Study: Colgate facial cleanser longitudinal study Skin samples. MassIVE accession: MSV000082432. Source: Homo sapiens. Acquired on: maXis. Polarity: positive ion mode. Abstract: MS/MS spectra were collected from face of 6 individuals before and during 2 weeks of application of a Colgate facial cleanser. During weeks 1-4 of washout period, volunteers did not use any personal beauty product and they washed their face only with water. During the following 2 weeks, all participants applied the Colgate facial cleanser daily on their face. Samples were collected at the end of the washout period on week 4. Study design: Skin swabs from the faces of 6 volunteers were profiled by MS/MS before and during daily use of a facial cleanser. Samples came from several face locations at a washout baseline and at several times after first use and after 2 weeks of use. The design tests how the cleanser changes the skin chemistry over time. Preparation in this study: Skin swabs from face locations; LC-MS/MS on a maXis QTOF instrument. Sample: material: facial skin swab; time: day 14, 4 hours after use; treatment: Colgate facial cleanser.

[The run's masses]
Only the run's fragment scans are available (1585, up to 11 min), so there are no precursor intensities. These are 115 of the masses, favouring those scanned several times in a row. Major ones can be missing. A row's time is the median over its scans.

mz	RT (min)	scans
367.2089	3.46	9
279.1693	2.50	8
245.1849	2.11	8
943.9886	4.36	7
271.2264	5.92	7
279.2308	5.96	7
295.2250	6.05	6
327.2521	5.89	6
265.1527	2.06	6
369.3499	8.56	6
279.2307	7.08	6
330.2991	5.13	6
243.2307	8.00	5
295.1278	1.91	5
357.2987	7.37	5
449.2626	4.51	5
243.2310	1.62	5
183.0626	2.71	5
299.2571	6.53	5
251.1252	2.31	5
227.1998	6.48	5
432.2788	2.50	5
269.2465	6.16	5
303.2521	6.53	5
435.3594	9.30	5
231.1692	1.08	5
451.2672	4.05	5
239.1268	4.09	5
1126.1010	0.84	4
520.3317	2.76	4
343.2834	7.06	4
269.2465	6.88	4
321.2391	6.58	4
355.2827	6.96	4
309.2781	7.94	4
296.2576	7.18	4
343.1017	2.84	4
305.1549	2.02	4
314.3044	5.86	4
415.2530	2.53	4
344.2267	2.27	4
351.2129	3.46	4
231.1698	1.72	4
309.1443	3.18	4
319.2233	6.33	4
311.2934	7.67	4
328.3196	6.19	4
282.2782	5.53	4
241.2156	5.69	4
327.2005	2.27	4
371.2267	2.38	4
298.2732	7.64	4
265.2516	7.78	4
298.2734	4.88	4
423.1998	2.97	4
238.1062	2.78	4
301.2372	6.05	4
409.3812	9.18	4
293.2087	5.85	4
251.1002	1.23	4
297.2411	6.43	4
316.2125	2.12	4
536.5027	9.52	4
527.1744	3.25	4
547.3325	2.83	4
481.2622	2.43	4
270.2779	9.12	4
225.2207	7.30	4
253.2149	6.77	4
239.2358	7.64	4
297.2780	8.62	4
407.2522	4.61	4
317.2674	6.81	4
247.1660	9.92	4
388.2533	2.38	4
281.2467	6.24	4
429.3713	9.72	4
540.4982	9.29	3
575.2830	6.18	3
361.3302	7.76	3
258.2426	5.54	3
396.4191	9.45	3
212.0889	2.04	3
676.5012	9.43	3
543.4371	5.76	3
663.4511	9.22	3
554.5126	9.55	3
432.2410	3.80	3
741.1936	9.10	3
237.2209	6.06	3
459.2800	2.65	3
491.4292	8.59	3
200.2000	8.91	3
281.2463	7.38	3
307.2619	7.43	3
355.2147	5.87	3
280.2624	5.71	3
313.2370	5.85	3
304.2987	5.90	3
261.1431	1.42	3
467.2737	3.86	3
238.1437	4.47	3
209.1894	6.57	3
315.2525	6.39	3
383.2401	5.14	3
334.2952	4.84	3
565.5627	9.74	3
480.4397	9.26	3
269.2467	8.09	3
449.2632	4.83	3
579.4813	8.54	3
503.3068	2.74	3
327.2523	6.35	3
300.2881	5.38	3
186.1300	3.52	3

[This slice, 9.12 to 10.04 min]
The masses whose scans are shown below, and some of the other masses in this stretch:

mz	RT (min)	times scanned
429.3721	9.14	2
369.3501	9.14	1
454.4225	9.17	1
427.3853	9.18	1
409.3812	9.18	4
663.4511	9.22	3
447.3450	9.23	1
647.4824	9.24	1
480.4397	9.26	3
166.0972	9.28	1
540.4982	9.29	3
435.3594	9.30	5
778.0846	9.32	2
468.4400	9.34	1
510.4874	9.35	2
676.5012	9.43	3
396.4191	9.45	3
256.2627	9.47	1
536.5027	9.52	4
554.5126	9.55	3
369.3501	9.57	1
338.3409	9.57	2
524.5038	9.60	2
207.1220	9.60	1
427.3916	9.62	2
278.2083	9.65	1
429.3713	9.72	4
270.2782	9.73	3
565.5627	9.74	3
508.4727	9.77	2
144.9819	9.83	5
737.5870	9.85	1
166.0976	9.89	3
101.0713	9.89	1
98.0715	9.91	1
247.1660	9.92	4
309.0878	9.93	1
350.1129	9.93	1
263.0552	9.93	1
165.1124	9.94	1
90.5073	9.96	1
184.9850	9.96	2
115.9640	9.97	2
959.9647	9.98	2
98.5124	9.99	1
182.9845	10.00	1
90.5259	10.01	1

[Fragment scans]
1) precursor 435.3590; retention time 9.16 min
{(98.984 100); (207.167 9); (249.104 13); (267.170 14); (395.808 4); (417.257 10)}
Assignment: Tentatively Tris(2-ethylhexyl)phosphate, CCCCC(CC)COP(=O)(OCC(CC)CCCC)OCC(CC)CCCC (C24H51O4P, [M+H]+). Estimated probability 0.61. Class: Organic phosphoric acids and derivatives.
Peak assignments:
- 98.984: H4O4P+
- 267.170: C12H28O4P+ loss of C12H24
Structure candidates for C24H51O4P [M+H]+, most likely first:
- Tris(2-ethylhexyl)phosphate, CCCCC(CC)COP(=O)(OCC(CC)CCCC)OCC(CC)CCCC, p=61%
- didodecyl hydrogen phosphate, CCCCCCCCCCCCOP(=O)(O)OCCCCCCCCCCCC, p=7%
- trioctyl phosphate, CCCCCCCCOP(=O)(OCCCCCCCC)OCCCCCCCC, p=3%
- not listed, p=29%

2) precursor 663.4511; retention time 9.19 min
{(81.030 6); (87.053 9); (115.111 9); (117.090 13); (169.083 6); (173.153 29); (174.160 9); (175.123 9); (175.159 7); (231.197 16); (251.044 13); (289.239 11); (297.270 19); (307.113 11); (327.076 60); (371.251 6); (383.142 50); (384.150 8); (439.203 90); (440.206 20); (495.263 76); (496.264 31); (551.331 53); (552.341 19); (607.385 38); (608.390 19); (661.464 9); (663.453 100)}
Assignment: Formula C42H63O4P, ion [M+H]+. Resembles Tris(2,4-di-tert-butylphenyl)phosphate (CC(C)(C)c1ccc(OP(=O)(Oc2ccc(C(C)(C)C)cc2C(C)(C)C)Oc2ccc(C(C)(C)C)cc2C(C)(C)C)c(C(C)(C)C)c1) but not peak for peak; possibly an isomer.
Peak assignments:
- 383.142: C22H24O4P+
- 439.203: C26H32O4P+
- 495.263: C30H40O4P+ loss of C12H24
- 663.453: precursor

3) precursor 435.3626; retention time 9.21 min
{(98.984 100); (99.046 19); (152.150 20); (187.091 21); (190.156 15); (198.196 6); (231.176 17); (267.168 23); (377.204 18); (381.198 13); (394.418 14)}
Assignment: Ion formula C24H52O4P+; adduct and structure open. A better scan would help confirm this.

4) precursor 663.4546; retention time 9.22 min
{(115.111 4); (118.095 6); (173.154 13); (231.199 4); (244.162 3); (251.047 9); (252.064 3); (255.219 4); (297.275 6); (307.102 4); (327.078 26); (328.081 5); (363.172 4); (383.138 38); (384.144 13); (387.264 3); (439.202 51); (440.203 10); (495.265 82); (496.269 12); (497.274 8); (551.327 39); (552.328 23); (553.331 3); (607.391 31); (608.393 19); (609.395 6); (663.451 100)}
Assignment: C42H63O4P, [M+H]+: Tris(2,4-di-tert-butylphenyl)phosphate or an isomer (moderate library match). c1(OP(=O)(Oc2ccc(C(C)(C)C)cc2C(C)(C)C)Oc2ccc(C(C)(C)C)cc2C(C)(C)C)ccc(C(C)(C)C)cc1C(C)(C)C. (Organic phosphoric acids and derivatives).
Peak assignments:
- 383.138: C22H24O4P+
- 439.202: C26H32O4P+
- 495.265: C30H40O4P+ loss of C12H24
- 551.327: C34H48O4P+ loss of C8H16
- 607.391: C38H56O4P+ loss of C4H8
- 663.451: precursor

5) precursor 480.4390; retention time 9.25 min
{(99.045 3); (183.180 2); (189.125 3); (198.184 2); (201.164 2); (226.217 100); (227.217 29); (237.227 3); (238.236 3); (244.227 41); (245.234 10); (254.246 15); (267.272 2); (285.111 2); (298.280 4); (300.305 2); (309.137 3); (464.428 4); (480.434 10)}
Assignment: Ion formula C30H58NO3+; adduct and structure open. Estimated probability 0.98.
Peak assignments:
- 226.217: C14H28NO+
- 244.227: C14H30NO2+
- 254.246: C16H32NO+
- 480.434: precursor

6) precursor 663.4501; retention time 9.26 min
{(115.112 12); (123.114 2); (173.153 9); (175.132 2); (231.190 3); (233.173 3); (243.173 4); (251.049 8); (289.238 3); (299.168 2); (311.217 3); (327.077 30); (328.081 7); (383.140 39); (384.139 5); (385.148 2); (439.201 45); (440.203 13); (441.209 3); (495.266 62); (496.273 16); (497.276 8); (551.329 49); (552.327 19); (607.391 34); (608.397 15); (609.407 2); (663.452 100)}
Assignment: Tris(2,4-di-tert-butylphenyl)phosphate, C42H63O4P, [M+H]+, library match (level 2). SMILES c1c(C(C)(C)C)ccc(OP(=O)(Oc2ccc(C(C)(C)C)cc2C(C)(C)C)Oc2ccc(C(C)(C)C)cc2C(C)(C)C)c1C(C)(C)C.
Peak assignments:
- 383.140: C22H24O4P+
- 439.201: C26H32O4P+
- 495.266: C30H40O4P+ loss of C12H24
- 551.329: C34H48O4P+ loss of C8H16
- 607.391: C38H56O4P+ loss of C4H8
- 663.452: precursor

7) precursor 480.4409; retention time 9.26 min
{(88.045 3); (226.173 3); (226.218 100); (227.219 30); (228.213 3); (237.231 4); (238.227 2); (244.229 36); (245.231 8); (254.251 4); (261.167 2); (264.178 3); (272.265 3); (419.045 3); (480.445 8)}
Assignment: Ion formula probably C30H58NO3+. A better scan would help confirm this.

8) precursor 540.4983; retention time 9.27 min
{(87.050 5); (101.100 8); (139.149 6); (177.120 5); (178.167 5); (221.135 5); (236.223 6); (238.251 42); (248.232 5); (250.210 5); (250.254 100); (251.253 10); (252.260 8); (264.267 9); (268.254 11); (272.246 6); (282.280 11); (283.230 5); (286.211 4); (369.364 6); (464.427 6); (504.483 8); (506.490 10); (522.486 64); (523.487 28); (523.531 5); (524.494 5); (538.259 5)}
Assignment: Ion formula C33H66NO4+; adduct and structure open. A better scan would help confirm this. Estimated probability 0.98.
Peak assignments:
- 238.251: C16H32N+
- 250.254: C17H32N+
- 264.267: C18H34N+
- 282.280: C18H36NO+
- 522.486: C33H64NO3+ loss of H2O

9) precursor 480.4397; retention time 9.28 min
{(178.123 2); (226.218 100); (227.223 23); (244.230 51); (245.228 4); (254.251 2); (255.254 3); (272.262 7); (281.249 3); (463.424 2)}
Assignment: Ion formula probably C30H58NO3+. A better scan would help confirm this.

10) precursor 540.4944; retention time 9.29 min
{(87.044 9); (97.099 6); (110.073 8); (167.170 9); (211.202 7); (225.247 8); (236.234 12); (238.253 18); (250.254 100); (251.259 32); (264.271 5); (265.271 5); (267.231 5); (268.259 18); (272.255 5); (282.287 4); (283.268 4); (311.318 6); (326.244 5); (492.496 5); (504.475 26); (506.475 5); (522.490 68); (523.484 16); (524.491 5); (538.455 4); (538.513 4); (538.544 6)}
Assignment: Ion formula C33H66NO4+; adduct and structure open. Estimated probability 1.00.
Peak assignments:
- 87.044: C4H7O2+
- 238.253: C16H32N+
- 250.254: C17H32N+
- 267.231: C17H31O2+
- 272.255: C16H34NO2+
- 504.475: C33H62NO2+ loss of 2 H2O
- 522.490: C33H64NO3+ loss of H2O

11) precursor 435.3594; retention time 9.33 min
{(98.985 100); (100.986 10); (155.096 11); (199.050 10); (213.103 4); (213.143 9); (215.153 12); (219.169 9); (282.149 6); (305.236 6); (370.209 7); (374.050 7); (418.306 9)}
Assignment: Ion formula C24H52O4P+; adduct and structure open. Estimated probability 0.94.
Peak assignments:
- 98.985: H4O4P+
Structure candidates for C24H51O4P [M+H]+, most likely first:
- Tris(2-ethylhexyl)phosphate, CCCCC(CC)COP(=O)(OCC(CC)CCCC)OCC(CC)CCCC, p=43%
- trioctyl phosphate, CCCCCCCCOP(=O)(OCCCCCCCC)OCCCCCCCC, p=3%
- not listed, p=54%

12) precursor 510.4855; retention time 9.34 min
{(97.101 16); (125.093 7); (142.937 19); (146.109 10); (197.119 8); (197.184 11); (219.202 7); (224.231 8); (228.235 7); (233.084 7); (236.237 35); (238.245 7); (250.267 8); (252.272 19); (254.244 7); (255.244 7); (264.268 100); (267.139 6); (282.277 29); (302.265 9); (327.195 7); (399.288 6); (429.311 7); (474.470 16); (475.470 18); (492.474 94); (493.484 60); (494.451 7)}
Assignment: Fragments are those of a ceramide. Mass fits Cer 32:1;O2, C32H63NO3, as [M+H]+.
Peak assignments:
- 97.101: C7H13+
- 236.237: C16H30N+
- 264.268: C18H34N+
- 282.277: C18H36NO+
- 302.265: C17H36NO3+
- 492.474: C32H62NO2+ loss of H2O
- 494.451: C31H60NO3+ loss of CH4

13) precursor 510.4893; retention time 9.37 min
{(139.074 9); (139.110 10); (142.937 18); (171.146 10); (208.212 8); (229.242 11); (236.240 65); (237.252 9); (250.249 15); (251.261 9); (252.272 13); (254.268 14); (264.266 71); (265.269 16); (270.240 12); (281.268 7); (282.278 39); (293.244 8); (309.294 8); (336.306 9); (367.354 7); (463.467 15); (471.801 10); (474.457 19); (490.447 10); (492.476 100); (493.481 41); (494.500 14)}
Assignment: The fragments point to ceramide: Cer 18:1;O2/14:0, C32H63NO3, [M+H]+.
Peak assignments:
- 139.074: C8H11O2+
- 139.110: C9H15O+
- 264.266: C18H34N+
- 270.240: C16H32NO2+
- 282.278: C18H36NO+
- 367.354: C24H47O2+ loss of C8H17NO
- 492.476: C32H62NO2+ loss of H2O

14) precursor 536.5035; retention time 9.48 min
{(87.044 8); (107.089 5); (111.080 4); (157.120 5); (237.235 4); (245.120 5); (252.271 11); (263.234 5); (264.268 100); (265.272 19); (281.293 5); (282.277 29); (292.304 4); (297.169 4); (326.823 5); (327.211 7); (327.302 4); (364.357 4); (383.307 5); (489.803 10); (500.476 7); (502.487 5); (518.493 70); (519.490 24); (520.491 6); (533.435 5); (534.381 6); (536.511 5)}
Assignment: ceramide; Cer 18:1;O2/16:1; C34H65NO3; [M+H]+. Double-bond positions are not determined.
Peak assignments:
- 87.044: C4H7O2+
- 111.080: C7H11O+
- 157.120: C9H17O2+
- 263.234: C18H31O+
- 264.268: C18H34N+
- 282.277: C18H36NO+
- 500.476: C34H62NO+ loss of 2 H2O
- 518.493: C34H64NO2+ loss of H2O

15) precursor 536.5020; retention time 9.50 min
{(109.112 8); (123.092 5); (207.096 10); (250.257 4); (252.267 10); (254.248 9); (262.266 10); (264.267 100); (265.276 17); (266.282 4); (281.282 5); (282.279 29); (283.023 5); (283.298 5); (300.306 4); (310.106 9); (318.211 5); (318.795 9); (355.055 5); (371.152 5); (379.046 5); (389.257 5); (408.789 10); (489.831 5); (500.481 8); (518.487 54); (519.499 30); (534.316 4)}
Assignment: The fragments point to ceramide: Cer 18:1;O2/16:1, C34H65NO3, [M+H]+. Double-bond positions are not determined.
Peak assignments:
- 252.267: C17H34N+
- 254.248: C16H32NO+
- 264.267: C18H34N+
- 266.282: C18H36N+
- 281.282: C19H37O+
- 282.279: C18H36NO+
- 283.298: C19H39O+
- 500.481: C34H62NO+ loss of 2 H2O
- 518.487: C34H64NO2+ loss of H2O

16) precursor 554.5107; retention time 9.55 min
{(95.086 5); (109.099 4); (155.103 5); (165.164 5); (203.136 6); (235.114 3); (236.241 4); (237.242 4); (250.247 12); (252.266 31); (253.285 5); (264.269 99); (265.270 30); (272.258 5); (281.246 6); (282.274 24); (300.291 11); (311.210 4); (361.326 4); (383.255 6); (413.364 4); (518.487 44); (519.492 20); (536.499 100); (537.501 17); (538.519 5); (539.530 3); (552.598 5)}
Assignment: Likely formula C34H67NO4 ([M+H]+, ion C34H68NO4+). Estimated probability 0.97. Class: Organooxygen compounds.
Peak assignments:
- 95.086: C7H11+
- 165.164: C12H21+
- 252.266: C17H34N+
- 264.269: C18H34N+
- 272.258: C16H34NO2+
- 281.246: C18H33O2+
- 413.364: C25H49O4+ loss of C9H19N
- 518.487: C34H64NO2+ loss of 2 H2O
- 536.499: C34H66NO3+ loss of H2O

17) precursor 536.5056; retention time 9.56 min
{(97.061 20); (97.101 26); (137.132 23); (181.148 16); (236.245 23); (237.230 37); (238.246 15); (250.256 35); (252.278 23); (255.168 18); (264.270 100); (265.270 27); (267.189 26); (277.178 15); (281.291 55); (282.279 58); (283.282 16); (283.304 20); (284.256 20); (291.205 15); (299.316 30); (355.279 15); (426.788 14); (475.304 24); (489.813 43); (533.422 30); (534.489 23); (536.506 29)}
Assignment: Elutes with scan 16, and the two masses fit one molecule, C34H67NO4, as [M+H]+ there and [M+H-H2O]+ here. Without that clue: The fragments point to ceramide: Cer 18:1;O2/16:1, C34H65NO3, [M+H]+.
Peak assignments:
- 97.101: C7H13+
- 137.132: C10H17+
- 282.279: C18H36NO+
- 284.256: C17H34NO2+
- 536.506: precursor

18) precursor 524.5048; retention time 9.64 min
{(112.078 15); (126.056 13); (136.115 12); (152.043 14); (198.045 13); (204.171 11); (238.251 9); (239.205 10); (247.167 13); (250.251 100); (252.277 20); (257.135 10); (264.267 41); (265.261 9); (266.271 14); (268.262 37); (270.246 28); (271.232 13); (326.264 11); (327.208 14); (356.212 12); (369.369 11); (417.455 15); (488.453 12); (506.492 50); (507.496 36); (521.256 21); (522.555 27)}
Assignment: ceramide; Cer 33:1;O2; C33H65NO3; [M+H]+. Only the total of carbons and double bonds is known.
Peak assignments:
- 238.251: C16H32N+
- 250.251: C17H32N+
- 264.267: C18H34N+
- 268.262: C17H34NO+
- 369.369: C24H49O2+ loss of C9H17NO
- 506.492: C33H64NO2+ loss of H2O

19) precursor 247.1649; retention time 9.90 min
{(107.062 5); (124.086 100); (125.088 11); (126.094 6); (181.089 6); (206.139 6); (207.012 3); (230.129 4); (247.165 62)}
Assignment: Ion formula probably C12H19N6+. A better scan would help confirm this. Estimated probability 0.89.
Peak assignments:
- 124.086: C6H10N3+ loss of C6H9N3
- 206.139: C10H16N5+ loss of C2H3N
- 247.165: precursor

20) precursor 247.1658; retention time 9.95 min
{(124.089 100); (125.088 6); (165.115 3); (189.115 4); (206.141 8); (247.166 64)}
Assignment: Ion formula C12H19N6+; adduct and structure open. A better scan would help confirm this. Some main peaks are unassigned, so the spectrum may be mixed.

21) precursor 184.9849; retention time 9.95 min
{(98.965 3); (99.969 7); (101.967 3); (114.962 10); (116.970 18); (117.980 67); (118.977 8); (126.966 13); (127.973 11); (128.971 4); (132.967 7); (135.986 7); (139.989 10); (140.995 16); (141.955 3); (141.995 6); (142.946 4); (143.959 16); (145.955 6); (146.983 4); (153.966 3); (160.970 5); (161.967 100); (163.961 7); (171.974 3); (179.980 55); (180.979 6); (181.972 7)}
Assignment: Reads as inorganic or metal-containing ion. Estimated probability 0.80.

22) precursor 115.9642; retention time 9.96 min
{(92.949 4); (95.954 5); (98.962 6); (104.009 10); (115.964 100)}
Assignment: Reads as inorganic or metal-containing ion. A better scan would help confirm this. Estimated probability 0.77.

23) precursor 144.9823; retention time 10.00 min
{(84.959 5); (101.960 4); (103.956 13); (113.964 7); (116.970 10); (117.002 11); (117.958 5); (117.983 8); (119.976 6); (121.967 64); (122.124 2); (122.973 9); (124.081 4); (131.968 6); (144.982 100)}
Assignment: Ion formula probably C5H2N2NaS+. A better scan would help confirm this.

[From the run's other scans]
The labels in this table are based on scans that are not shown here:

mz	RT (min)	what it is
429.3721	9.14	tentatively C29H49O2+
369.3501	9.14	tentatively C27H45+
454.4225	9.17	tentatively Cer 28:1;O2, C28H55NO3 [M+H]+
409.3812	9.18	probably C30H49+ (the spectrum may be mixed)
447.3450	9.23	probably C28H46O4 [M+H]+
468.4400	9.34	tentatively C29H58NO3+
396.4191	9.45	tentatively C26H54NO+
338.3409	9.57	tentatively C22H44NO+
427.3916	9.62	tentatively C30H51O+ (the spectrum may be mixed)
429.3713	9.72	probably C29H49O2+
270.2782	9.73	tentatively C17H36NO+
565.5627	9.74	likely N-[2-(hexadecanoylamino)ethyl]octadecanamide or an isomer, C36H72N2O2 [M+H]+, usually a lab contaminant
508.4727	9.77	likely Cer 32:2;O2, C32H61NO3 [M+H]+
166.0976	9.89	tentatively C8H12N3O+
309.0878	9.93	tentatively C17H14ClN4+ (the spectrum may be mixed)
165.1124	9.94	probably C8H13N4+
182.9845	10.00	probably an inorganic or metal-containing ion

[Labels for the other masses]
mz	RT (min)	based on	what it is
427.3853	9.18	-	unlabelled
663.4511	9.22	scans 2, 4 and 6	putatively Tris(2,4-di-tert-butylphenyl)phosphate, C42H63O4P [M+H]+, usually a lab contaminant
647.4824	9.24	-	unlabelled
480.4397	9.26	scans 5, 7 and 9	C30H58NO3+
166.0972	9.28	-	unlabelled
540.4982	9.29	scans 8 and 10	probably C33H66NO4+
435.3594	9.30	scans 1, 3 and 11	tentatively Tris(2-ethylhexyl)phosphate, C24H51O4P [M+H]+, usually a lab contaminant
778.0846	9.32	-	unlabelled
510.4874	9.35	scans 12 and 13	Cer 32:1;O2, C32H63NO3 [M+H]+
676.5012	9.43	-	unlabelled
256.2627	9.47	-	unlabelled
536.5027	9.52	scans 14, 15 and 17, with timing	Cer 18:1;O2/16:1, C34H65NO3 [M+H]+, though it may just be [M+H-H2O]+ of the molecule that gives 554.5126 (C34H67NO4)
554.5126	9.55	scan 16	probably C34H67NO4 [M+H]+
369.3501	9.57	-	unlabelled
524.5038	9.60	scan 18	Cer 33:1;O2, C33H65NO3 [M+H]+
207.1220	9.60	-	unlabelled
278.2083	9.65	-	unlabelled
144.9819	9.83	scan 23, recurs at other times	tentatively C5H2N2NaS+ (perhaps background, or a peak's tail)
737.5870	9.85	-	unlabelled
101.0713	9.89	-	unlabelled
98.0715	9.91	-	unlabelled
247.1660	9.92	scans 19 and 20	tentatively C12H19N6+
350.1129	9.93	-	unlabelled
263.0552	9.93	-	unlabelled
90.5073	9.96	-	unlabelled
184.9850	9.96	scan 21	probably an inorganic or metal-containing ion
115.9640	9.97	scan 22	probably an inorganic or metal-containing ion
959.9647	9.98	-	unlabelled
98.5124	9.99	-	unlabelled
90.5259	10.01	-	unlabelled